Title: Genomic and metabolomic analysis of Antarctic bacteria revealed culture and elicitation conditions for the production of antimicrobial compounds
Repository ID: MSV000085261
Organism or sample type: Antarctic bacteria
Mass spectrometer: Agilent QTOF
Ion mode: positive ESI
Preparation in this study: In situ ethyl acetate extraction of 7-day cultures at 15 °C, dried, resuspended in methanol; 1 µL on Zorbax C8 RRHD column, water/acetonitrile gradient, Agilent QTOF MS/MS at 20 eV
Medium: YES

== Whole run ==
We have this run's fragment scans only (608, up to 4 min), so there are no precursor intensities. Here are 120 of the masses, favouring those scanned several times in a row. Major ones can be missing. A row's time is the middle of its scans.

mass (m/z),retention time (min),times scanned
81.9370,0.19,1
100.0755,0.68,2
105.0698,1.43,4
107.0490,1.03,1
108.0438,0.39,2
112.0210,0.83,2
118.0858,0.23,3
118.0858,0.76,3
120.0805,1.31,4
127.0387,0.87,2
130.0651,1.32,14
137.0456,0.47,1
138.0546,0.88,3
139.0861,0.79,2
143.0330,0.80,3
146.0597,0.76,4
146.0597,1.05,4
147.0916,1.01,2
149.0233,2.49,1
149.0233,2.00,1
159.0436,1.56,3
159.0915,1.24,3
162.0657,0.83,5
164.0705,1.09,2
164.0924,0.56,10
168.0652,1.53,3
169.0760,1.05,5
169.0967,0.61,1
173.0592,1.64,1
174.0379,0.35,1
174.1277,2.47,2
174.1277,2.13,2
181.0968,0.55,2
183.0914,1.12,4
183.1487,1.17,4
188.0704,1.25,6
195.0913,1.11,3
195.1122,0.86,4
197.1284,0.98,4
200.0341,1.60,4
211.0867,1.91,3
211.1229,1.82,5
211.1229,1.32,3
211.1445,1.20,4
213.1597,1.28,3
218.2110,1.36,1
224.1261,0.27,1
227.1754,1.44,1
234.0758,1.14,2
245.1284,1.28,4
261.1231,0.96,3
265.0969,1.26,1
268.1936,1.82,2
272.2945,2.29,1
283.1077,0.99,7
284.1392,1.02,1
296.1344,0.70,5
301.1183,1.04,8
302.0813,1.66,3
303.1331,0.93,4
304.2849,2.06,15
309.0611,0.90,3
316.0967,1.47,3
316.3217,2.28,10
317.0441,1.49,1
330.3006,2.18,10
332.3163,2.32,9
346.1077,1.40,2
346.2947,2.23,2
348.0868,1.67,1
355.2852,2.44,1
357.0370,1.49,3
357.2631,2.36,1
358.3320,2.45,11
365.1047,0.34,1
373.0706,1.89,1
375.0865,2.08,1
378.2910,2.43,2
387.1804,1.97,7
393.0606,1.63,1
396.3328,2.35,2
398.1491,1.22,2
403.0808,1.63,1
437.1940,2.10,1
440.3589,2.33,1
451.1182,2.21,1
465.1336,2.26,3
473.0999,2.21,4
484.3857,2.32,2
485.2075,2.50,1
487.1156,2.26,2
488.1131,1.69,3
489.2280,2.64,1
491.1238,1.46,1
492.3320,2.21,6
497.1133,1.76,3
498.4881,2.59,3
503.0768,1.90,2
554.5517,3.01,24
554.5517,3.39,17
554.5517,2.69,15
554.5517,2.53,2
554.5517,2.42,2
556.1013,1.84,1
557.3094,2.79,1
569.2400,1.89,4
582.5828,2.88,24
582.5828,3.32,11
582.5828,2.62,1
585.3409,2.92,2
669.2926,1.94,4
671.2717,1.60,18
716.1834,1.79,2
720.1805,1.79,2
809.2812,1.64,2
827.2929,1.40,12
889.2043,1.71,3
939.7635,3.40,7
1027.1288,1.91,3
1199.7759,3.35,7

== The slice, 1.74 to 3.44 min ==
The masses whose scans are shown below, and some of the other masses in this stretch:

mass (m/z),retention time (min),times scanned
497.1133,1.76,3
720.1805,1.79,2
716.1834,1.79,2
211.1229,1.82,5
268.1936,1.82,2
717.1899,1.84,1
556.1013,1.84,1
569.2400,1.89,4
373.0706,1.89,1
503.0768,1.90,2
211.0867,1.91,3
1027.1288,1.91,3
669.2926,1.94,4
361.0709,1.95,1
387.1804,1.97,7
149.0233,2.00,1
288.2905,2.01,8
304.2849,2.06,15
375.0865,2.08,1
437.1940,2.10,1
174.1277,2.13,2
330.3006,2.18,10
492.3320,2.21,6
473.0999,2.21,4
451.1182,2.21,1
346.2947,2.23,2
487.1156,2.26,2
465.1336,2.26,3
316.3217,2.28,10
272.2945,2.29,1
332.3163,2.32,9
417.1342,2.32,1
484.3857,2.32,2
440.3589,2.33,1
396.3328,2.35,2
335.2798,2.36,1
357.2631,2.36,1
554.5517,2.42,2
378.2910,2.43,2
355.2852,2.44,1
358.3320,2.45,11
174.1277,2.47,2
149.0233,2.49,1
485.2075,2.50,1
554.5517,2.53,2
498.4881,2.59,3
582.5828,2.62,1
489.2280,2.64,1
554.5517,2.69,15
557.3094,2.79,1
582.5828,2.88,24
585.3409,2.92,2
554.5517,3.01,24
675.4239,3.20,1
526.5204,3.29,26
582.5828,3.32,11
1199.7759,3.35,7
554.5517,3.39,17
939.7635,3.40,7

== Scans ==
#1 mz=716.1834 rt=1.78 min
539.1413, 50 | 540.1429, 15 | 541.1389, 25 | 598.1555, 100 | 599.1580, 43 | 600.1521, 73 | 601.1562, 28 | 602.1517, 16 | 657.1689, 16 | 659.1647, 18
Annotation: Candidate ion formulas, none certain: C33H34NO17+, score 0.21.

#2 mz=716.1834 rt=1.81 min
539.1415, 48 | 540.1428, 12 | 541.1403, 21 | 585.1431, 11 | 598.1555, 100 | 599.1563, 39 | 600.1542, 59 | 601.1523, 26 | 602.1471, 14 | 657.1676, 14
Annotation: Candidate ion formulas, none certain: C33H34NO17+, score 0.12.

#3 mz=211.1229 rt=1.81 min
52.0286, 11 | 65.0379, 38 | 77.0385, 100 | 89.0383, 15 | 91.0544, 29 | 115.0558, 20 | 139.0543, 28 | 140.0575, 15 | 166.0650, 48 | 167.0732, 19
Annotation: Ion C14H15N2+, likely [M+H]+ of C14H14N2; structure open. Confidence 0.86.
Structure candidates for C14H14N2 [M+H]+, most likely first:
N,N-diphenylaziridin-1-amine, c1ccc(N(c2ccccc2)N2CC2)cc1, p=7%
2-ethenyl-1,1-diphenylhydrazine, C=CNN(c1ccccc1)c1ccccc1, p=5%
other, p=88%
Peak assignments:
m/z 65.0379 C5H5+
m/z 77.0385 C6H5+
m/z 89.0383 C7H5+
m/z 91.0544 C7H7+
m/z 139.0543 C11H7+
m/z 166.0650 C12H8N+

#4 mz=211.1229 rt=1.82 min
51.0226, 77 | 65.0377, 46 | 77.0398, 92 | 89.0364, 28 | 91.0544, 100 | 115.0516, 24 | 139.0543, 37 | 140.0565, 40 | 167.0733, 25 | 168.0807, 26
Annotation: Ion C14H15N2+, likely [M+H]+ of C14H14N2; structure open. Confidence 0.85.
Structure candidates for C14H14N2 [M+H]+, most likely first:
N,N-diphenylaziridin-1-amine, c1ccc(N(c2ccccc2)N2CC2)cc1, p=7%
2-ethenyl-1,1-diphenylhydrazine, C=CNN(c1ccccc1)c1ccccc1, p=5%
other, p=88%
Peak assignments:
m/z 51.0226 C4H3+
m/z 65.0377 C5H5+
m/z 77.0398 C6H5+
m/z 91.0544 C7H7+
m/z 139.0543 C11H7+
m/z 168.0807 C12H10N+

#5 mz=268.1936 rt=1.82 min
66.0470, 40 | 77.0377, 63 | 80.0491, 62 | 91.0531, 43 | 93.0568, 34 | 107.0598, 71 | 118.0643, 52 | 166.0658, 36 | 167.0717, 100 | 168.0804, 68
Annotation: No confident match or formula.

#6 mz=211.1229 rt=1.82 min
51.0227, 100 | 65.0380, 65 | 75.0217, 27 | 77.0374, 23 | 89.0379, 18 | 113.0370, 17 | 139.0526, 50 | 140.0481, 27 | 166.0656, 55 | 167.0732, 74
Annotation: Ion C14H15N2+, likely [M+H]+ of C14H14N2; structure open. Confidence 0.86.
Structure candidates for C14H14N2 [M+H]+, most likely first:
N,N-diphenylaziridin-1-amine, c1ccc(N(c2ccccc2)N2CC2)cc1, p=7%
2-ethenyl-1,1-diphenylhydrazine, C=CNN(c1ccccc1)c1ccccc1, p=5%
other, p=88%
Peak assignments:
m/z 51.0227 C4H3+
m/z 65.0380 C5H5+
m/z 77.0374 C6H5+
m/z 89.0379 C7H5+
m/z 113.0370 C9H5+
m/z 139.0526 C11H7+
m/z 140.0481 C10H6N+
m/z 166.0656 C12H8N+

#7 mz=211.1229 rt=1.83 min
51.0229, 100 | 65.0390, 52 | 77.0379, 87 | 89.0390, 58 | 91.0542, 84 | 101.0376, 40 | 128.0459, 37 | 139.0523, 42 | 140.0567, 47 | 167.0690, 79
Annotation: Ion C14H15N2+, likely [M+H]+ of C14H14N2; structure open. Confidence 0.85.
Structure candidates for C14H14N2 [M+H]+, most likely first:
N,N-diphenylaziridin-1-amine, c1ccc(N(c2ccccc2)N2CC2)cc1, p=7%
2-ethenyl-1,1-diphenylhydrazine, C=CNN(c1ccccc1)c1ccccc1, p=5%
other, p=88%
Peak assignments:
m/z 51.0229 C4H3+
m/z 65.0390 C5H5+
m/z 77.0379 C6H5+
m/z 89.0390 C7H5+
m/z 91.0542 C7H7+
m/z 101.0376 C8H5+
m/z 139.0523 C11H7+

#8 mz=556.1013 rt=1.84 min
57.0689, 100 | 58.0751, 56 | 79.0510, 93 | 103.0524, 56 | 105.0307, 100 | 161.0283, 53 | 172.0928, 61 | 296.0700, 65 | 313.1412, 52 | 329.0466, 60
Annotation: Fragments with one fitting formula: 57.0689 C4H9+.

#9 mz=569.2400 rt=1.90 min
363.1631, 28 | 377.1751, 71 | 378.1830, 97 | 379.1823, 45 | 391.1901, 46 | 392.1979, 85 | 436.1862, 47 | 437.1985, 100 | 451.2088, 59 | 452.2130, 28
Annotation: Candidate ion formulas, none certain: C28H43O8P2+, score 0.17. Mass differences fit C5H8O4 to 437.1985.

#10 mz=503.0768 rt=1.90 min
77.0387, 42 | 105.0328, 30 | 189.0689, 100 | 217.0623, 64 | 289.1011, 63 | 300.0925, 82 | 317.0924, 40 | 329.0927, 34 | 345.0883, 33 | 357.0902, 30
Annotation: Likely metal adduct ion. Confidence 0.63.

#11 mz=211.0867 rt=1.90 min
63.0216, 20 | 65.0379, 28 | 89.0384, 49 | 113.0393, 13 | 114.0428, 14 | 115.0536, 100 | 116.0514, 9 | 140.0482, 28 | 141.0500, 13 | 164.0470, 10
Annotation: Ion C13H11N2O+, likely [M+H]+ of C13H10N2O; structure open. Confidence 0.87.
Peak assignments:
m/z 63.0216 C5H3+
m/z 65.0379 C5H5+
m/z 89.0384 C7H5+
m/z 113.0393 C9H5+
m/z 115.0536 C9H7+
m/z 140.0482 C10H6N+

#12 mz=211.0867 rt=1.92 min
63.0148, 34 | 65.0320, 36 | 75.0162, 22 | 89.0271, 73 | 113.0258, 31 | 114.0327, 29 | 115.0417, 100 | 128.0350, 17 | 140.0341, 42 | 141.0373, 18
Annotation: Ion C13H11N2O+, likely [M+H]+ of C13H10N2O; structure open. A better scan would help confirm this. Confidence 0.82.

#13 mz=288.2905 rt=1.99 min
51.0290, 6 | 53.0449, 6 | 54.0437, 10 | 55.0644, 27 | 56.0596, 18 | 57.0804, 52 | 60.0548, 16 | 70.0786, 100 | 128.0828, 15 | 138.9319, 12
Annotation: The ion is C17H38NO2+. A better scan would help confirm this. Much of the strong signal is not assigned to this ion.

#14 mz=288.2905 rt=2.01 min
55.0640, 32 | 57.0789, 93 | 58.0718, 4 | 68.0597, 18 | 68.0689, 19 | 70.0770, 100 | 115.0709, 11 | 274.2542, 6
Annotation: Ion formula probably C17H38NO2+. A better scan would help confirm this. Much of the strong signal is not assigned to this ion.

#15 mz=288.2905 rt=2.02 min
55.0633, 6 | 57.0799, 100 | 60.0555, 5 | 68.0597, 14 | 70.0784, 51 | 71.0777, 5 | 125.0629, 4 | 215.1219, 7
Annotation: Ion formula probably C17H38NO2+. A better scan would help confirm this. Much of the strong signal is not assigned to this ion.

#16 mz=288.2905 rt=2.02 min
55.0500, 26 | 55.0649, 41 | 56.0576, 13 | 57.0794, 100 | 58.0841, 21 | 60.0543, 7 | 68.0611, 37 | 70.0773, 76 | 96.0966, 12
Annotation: Ion formula probably C17H38NO2+. A better scan would help confirm this. Much of the strong signal is not assigned to this ion.

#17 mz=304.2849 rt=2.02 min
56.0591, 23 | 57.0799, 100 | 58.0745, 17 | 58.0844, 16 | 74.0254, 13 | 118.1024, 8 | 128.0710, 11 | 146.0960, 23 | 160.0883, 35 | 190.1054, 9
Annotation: The ion is C17H38NO3+. A better scan would help confirm this. Much of the strong signal is not assigned to this ion.

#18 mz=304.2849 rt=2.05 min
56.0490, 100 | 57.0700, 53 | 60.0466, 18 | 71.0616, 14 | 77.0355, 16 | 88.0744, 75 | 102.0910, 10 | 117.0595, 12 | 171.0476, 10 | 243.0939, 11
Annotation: Ion C17H38NO3+, likely [M+H]+ of C17H37NO3; structure open. Confidence 0.73.
Structure candidates for C17H37NO3 [M+H]+, most likely first:
N,N-bis(2-hydroxyethyl)tridecan-1-amine oxide, CCCCCCCCCCCCC[N+]([O-])(CCO)CCO, p=12%
CCCCCCCCCCCC[N+]([O-])(CCO)CCCO (in silico), p=3%
other, p=85%
Peak assignments:
m/z 56.0490 C3H6N+
m/z 57.0700 C4H9+
m/z 88.0744 C4H10NO+
m/z 102.0910 C5H12NO+

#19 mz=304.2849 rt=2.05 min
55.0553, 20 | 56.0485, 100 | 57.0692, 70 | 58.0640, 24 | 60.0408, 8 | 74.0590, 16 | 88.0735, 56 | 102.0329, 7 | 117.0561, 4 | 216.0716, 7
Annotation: Ion C17H38NO3+, likely [M+H]+ of C17H37NO3; structure open. Confidence 0.77.
Structure candidates for C17H37NO3 [M+H]+, most likely first:
N,N-bis(2-hydroxyethyl)tridecan-1-amine oxide, CCCCCCCCCCCCC[N+]([O-])(CCO)CCO, p=12%
CCCCCCCCCCCC[N+]([O-])(CCO)CCCO (in silico), p=3%
other, p=85%
Peak assignments:
m/z 55.0553 C4H7+
m/z 56.0485 C3H6N+
m/z 57.0692 C4H9+
m/z 58.0640 C3H8N+
m/z 74.0590 C3H8NO+

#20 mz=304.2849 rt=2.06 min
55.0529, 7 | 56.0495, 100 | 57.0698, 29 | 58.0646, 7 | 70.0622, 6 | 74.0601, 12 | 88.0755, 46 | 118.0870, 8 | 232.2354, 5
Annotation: Ion C17H38NO3+, likely [M+H]+ of C17H37NO3; structure open. Confidence 0.76.
Structure candidates for C17H37NO3 [M+H]+, most likely first:
N,N-bis(2-hydroxyethyl)tridecan-1-amine oxide, CCCCCCCCCCCCC[N+]([O-])(CCO)CCO, p=12%
CCCCCCCCCCCC[N+]([O-])(CCO)CCCO (in silico), p=3%
other, p=85%
Peak assignments:
m/z 55.0529 C4H7+
m/z 56.0495 C3H6N+
m/z 57.0698 C4H9+
m/z 58.0646 C3H8N+
m/z 74.0601 C3H8NO+
m/z 88.0755 C4H10NO+
m/z 118.0870 C5H12NO2+

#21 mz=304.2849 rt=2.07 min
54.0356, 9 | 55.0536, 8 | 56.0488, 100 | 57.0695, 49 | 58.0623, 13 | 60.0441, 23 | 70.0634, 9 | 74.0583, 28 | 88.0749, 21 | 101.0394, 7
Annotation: Ion C17H38NO3+, likely [M+H]+ of C17H37NO3; structure open. Confidence 0.76.
Structure candidates for C17H37NO3 [M+H]+, most likely first:
N,N-bis(2-hydroxyethyl)tridecan-1-amine oxide, CCCCCCCCCCCCC[N+]([O-])(CCO)CCO, p=12%
CCCCCCCCCCCC[N+]([O-])(CCO)CCCO (in silico), p=3%
other, p=85%
Peak assignments:
m/z 55.0536 C4H7+
m/z 56.0488 C3H6N+
m/z 57.0695 C4H9+
m/z 60.0441 C2H6NO+
m/z 70.0634 C4H8N+
m/z 74.0583 C3H8NO+
m/z 88.0749 C4H10NO+

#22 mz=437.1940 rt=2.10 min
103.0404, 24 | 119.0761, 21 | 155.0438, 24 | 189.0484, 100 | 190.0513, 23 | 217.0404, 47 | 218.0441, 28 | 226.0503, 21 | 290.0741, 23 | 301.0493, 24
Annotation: Ion formula probably C24H30NaO6+. A better scan would help confirm this. Much of the strong signal is not assigned to this ion.

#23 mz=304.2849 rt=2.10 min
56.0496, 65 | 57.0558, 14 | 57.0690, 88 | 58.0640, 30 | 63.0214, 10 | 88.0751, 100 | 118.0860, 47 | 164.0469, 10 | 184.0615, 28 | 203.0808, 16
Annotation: Ion C17H38NO3+, likely [M+H]+ of C17H37NO3; structure open. Confidence 0.72.
Structure candidates for C17H37NO3 [M+H]+, most likely first:
N,N-bis(2-hydroxyethyl)tridecan-1-amine oxide, CCCCCCCCCCCCC[N+]([O-])(CCO)CCO, p=12%
CCCCCCCCCCCC[N+]([O-])(CCO)CCCO (in silico), p=3%
other, p=85%
Peak assignments:
m/z 56.0496 C3H6N+
m/z 57.0690 C4H9+
m/z 58.0640 C3H8N+
m/z 63.0214 C5H3+
m/z 88.0751 C4H10NO+
m/z 118.0860 C5H12NO2+

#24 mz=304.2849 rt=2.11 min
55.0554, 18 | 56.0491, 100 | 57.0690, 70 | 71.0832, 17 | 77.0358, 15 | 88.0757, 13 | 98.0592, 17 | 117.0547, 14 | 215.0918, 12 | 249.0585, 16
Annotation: Ion C17H38NO3+, likely [M+H]+ of C17H37NO3; structure open. Confidence 0.71.
Structure candidates for C17H37NO3 [M+H]+, most likely first:
N,N-bis(2-hydroxyethyl)tridecan-1-amine oxide, CCCCCCCCCCCCC[N+]([O-])(CCO)CCO, p=12%
CCCCCCCCCCCC[N+]([O-])(CCO)CCCO (in silico), p=3%
other, p=85%
Peak assignments:
m/z 55.0554 C4H7+
m/z 56.0491 C3H6N+
m/z 57.0690 C4H9+
m/z 88.0757 C4H10NO+
m/z 98.0592 C5H8NO+
m/z 117.0547 C5H9O3+

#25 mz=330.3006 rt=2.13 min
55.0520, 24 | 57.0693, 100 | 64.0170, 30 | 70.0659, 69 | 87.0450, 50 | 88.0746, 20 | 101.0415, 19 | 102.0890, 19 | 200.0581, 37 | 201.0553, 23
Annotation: Ion formula probably C19H40NO3+. Confidence 0.84.
Peak assignments:
m/z 57.0693 C4H9+
m/z 64.0170 C4H2N+
m/z 70.0659 C4H8N+
m/z 87.0450 C4H7O2+
m/z 88.0746 C4H10NO+

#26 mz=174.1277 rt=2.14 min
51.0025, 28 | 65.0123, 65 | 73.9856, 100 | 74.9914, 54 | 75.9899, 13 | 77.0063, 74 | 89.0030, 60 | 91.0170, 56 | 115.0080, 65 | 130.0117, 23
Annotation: The ion is C12H16N+. A better scan would help confirm this. Much of the strong signal is not assigned to this ion.

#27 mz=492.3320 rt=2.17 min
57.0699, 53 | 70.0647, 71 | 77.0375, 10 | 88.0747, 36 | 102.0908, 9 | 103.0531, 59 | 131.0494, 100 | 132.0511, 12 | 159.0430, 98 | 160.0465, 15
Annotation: Fragments with one fitting formula: 88.0747 C4H10NO+, 70.0647 C4H8N+, 57.0699 C4H9+. Commonly read as 70.0647 (proline immonium), though other structures fit.

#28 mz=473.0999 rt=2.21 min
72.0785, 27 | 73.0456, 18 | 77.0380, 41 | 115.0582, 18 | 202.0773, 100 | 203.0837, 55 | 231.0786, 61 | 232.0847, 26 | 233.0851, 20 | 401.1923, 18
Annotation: No annotation.

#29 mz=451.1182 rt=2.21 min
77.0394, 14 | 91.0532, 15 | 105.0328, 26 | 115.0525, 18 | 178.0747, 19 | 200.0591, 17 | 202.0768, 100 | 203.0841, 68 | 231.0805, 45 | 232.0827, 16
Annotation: Candidate ion formulas, none certain: C16H23N2O13+, score 0.18.

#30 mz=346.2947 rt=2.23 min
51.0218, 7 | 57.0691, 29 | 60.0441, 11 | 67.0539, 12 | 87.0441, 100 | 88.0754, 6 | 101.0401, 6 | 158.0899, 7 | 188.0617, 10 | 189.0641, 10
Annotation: Ion formula probably C19H40NO4+. Confidence 0.64.
Peak assignments:
m/z 51.0218 C4H3+
m/z 57.0691 C4H9+
m/z 60.0441 C2H6NO+
m/z 67.0539 C5H7+
m/z 87.0441 C4H7O2+
m/z 88.0754 C4H10NO+

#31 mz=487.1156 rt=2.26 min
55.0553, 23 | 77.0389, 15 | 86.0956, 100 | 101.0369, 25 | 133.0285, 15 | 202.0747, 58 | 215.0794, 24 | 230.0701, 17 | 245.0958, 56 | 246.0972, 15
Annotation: Candidate ion formulas, none certain: C19H23N2O13+, score 0.09. Fragments with one fitting formula: 86.0956 C5H12N+, 77.0389 C6H5+, 55.0553 C4H7+. Commonly read as 86.0956 (leucine or isoleucine immonium), though other structures fit.

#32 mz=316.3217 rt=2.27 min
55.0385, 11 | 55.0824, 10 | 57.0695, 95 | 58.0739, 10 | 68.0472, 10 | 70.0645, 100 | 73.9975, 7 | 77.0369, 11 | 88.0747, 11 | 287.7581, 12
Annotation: The ion is C19H42NO2+. Confidence 0.90. Class: Fatty Acyls. A better scan would help confirm this.
Peak assignments:
m/z 57.0695 C4H9+

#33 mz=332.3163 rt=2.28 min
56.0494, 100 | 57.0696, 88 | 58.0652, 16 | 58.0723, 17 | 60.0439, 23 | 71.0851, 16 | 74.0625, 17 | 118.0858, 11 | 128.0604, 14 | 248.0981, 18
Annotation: The ion is C19H42NO3+. Confidence 0.95. Class: Organonitrogen compounds. A better scan would help confirm this.
Structure candidates for C19H41NO3 [M+H]+, most likely first:
CCCCCCCCCCCCCCC[N+]([O-])(CCO)CCO (in silico), p=11%
2-[3-dodecoxypropyl(2-hydroxyethyl)amino]ethanol, CCCCCCCCCCCCOCCCN(CCO)CCO, p=4%
CCCCCCCCCCCCCCOCN(CCO)CCO (in silico), p=3%
other, p=82%
Peak assignments:
m/z 56.0494 C3H6N+
m/z 57.0696 C4H9+
m/z 58.0652 C3H8N+
m/z 60.0439 C2H6NO+
m/z 71.0851 C5H11+
m/z 118.0858 C5H12NO2+

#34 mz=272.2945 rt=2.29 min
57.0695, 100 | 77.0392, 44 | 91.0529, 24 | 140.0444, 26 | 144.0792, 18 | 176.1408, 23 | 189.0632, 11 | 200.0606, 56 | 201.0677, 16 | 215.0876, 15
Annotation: Ion formula probably C17H38NO+. A better scan would help confirm this.

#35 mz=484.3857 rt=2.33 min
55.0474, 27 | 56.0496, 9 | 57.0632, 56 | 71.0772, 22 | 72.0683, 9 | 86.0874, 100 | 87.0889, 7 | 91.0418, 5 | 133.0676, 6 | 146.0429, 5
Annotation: Ion formula probably C24H54NO8+. A better scan would help confirm this. Much of the strong signal is not assigned to this ion.

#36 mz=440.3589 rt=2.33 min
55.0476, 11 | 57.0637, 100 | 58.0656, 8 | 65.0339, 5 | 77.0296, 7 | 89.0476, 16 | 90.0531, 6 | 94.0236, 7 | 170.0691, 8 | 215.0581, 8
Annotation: Ion formula probably C22H50NO7+. A better scan would help confirm this. Much of the strong signal is not assigned to this ion.

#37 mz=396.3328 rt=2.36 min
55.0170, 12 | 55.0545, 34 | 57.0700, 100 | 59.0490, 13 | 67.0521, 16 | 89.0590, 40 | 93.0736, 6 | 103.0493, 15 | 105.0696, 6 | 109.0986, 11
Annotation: Ion formula probably C20H46NO6+. Confidence 0.68.
Structure candidates for C20H42O6 [M+NH4]+, most likely first:
2-[2-[2-[2-(2-decoxyethoxy)ethoxy]ethoxy]ethoxy]ethanol, CCCCCCCCCCOCCOCCOCCOCCOCCO, p=16%
CCCCC(CC)CCCOCCOCCOCCOCCOCCO, p=6%
CCCCCCC(C)CCOCCOCCOCCOCCOCCO, p=4%
other, p=74%
Peak assignments:
m/z 55.0170 C3H3O+
m/z 55.0545 C4H7+
m/z 57.0700 C4H9+
m/z 59.0490 C3H7O+
m/z 89.0590 C4H9O2+
m/z 105.0696 C8H9+

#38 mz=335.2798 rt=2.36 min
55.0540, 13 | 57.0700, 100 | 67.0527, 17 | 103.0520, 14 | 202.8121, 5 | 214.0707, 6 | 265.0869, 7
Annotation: Ion C18H39O5+, likely [M+H]+ of C18H38O5; structure open. Confidence 0.90. Class: Organooxygen compounds. A better scan would help confirm this.
Structure candidates for C18H38O5 [M+H]+, most likely first:
2-[2-[2-(2-decoxyethoxy)ethoxy]ethoxy]ethanol, CCCCCCCCCCOCCOCCOCCOCCO, p=38%
2-[2-[2-[2-(3-methylnonoxy)ethoxy]ethoxy]ethoxy]ethanol, CCCCCCC(C)CCOCCOCCOCCOCCO, p=5%
other, p=57%
Peak assignments:
m/z 55.0540 C4H7+
m/z 57.0700 C4H9+
m/z 67.0527 C5H7+

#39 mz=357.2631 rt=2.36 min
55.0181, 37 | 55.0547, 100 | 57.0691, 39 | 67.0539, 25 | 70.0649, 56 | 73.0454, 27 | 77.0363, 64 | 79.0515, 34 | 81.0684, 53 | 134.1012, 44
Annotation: Comes out with scan 38, and together they fit one molecule, C18H38O5, as [M+H]+ there and [M+Na]+ here. From this scan alone: Fragments with one fitting formula: 70.0649 C4H8N+, 57.0691 C4H9+, 55.0547 C4H7+, 55.0181 C3H3O+. Commonly read as 70.0649 (proline immonium), though other structures fit.

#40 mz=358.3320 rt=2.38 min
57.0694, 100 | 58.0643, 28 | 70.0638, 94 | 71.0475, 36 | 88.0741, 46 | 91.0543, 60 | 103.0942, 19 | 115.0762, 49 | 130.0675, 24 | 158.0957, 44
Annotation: Ion formula probably C21H44NO3+. A better scan would help confirm this. Confidence 0.82.
Peak assignments:
m/z 57.0694 C4H9+
m/z 58.0643 C3H8N+
m/z 70.0638 C4H8N+
m/z 71.0475 C4H7O+
m/z 88.0741 C4H10NO+
m/z 91.0543 C7H7+
m/z 115.0762 C6H11O2+

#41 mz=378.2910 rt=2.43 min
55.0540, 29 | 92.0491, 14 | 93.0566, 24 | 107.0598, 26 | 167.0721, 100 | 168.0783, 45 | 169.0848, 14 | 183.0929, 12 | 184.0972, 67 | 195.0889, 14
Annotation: Fragments with one fitting formula: 55.0540 C4H7+.

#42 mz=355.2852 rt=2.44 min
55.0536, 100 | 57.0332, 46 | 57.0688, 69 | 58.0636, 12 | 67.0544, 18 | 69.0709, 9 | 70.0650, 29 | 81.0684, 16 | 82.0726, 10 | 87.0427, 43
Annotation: Fragments with one fitting formula: 87.0427 C4H7O2+, 70.0650 C4H8N+, 69.0709 C5H9+, 67.0544 C5H7+, 58.0636 C3H8N+, 57.0688 C4H9+, 57.0332 C3H5O+, 55.0536 C4H7+. Commonly read as 70.0650 (proline immonium), though other structures fit.

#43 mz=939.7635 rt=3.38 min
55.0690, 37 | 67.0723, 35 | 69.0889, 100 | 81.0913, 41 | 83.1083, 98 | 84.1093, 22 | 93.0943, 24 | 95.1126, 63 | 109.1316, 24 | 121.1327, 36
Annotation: Ion formula probably C57H104NaO8+. A better scan would help confirm this. Much of the strong signal is not assigned to this ion.

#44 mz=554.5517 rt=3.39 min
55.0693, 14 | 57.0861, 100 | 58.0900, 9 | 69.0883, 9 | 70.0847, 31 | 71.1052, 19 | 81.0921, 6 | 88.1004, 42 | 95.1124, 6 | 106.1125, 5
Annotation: Ion formula probably C35H72NO3+. A better scan would help confirm this. Much of the strong signal is not assigned to this ion.

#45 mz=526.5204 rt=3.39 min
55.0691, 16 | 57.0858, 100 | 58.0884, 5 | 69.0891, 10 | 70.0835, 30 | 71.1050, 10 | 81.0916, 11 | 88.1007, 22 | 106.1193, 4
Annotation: Ion formula probably C33H68NO3+. A better scan would help confirm this. Much of the strong signal is not assigned to this ion.

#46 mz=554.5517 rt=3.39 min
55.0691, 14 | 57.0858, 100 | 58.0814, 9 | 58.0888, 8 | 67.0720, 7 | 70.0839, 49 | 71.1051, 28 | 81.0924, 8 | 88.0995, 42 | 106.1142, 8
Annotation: Ion formula probably C35H72NO3+. A better scan would help confirm this. Much of the strong signal is not assigned to this ion.

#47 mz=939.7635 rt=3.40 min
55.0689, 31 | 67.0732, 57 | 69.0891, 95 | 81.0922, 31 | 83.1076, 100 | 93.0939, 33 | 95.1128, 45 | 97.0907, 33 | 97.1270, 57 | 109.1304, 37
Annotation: Ion formula probably C57H104NaO8+. A better scan would help confirm this. Much of the strong signal is not assigned to this ion.

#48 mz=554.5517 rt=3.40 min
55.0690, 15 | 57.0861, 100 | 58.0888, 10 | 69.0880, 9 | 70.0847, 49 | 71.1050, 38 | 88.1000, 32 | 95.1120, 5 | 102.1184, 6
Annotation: Ion formula probably C35H72NO3+. A better scan would help confirm this. Much of the strong signal is not assigned to this ion.

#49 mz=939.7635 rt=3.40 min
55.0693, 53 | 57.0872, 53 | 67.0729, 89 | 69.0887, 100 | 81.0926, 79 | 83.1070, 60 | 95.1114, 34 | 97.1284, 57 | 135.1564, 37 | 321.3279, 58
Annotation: Ion formula probably C57H104NaO8+. A better scan would help confirm this. Much of the strong signal is not assigned to this ion.

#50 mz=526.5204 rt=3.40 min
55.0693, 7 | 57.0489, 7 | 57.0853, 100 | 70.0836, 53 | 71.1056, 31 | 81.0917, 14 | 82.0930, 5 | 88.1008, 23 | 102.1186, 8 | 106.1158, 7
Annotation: The ion is C33H68NO3+. A better scan would help confirm this. Much of the strong signal is not assigned to this ion.

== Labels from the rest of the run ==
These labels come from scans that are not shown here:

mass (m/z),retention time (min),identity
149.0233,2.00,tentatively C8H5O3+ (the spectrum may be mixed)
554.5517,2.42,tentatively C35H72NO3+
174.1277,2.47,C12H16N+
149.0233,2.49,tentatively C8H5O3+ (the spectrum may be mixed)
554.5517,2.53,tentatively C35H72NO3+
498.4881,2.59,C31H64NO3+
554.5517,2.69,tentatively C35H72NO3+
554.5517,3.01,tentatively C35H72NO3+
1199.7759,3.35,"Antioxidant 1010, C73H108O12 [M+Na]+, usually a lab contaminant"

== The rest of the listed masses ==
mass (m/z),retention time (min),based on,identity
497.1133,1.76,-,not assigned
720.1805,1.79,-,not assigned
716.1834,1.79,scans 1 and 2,not assigned
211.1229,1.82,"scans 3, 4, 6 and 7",probably C14H14N2 [M+H]+
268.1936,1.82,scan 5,not assigned
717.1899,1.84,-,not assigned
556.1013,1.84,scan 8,not assigned
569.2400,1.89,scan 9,not assigned
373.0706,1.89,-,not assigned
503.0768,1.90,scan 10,probably a metal adduct ion
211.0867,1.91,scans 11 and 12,probably C13H10N2O [M+H]+
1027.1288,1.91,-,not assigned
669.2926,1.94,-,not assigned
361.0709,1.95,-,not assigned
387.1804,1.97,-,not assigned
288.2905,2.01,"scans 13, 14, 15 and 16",probably C17H38NO2+ (the spectrum may be mixed)
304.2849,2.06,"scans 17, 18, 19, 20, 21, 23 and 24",probably C17H37NO3 [M+H]+
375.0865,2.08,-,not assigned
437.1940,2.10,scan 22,tentatively C24H30NaO6+ (the spectrum may be mixed)
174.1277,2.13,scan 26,probably C12H16N+ (the spectrum may be mixed)
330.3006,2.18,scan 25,tentatively C19H40NO3+
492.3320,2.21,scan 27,not assigned
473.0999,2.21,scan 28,not assigned
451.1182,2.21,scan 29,not assigned
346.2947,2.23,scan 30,tentatively C19H40NO4+
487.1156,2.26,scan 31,not assigned
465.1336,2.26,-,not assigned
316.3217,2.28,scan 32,probably C19H42NO2+
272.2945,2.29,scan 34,tentatively C17H38NO+
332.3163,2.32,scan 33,probably C19H42NO3+
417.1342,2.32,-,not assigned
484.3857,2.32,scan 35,tentatively C24H54NO8+ (the spectrum may be mixed)
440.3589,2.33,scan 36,tentatively C22H50NO7+ (the spectrum may be mixed)
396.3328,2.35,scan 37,tentatively C20H46NO6+
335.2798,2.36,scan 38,probably C18H38O5 [M+H]+
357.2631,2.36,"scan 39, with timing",probably [M+Na]+ of the molecule that gives 335.2798 (C18H38O5)
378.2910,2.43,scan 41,not assigned
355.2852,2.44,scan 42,not assigned
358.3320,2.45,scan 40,tentatively C21H44NO3+
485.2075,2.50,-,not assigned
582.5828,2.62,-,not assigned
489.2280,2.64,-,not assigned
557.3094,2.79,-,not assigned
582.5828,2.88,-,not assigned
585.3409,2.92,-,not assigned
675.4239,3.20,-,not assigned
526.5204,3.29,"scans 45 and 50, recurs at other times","tentatively C33H68NO3+ (the spectrum may be mixed) (perhaps background, or a peak's tail)"
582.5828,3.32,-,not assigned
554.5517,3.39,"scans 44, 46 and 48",tentatively C35H72NO3+ (the spectrum may be mixed)
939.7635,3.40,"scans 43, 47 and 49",tentatively C57H104NaO8+ (the spectrum may be mixed)

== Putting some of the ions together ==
- At 2.36 min, 2 masses probably come from one molecule, C18H38O5: 335.2798 [M+H]+ and 357.2631 [M+Na]+.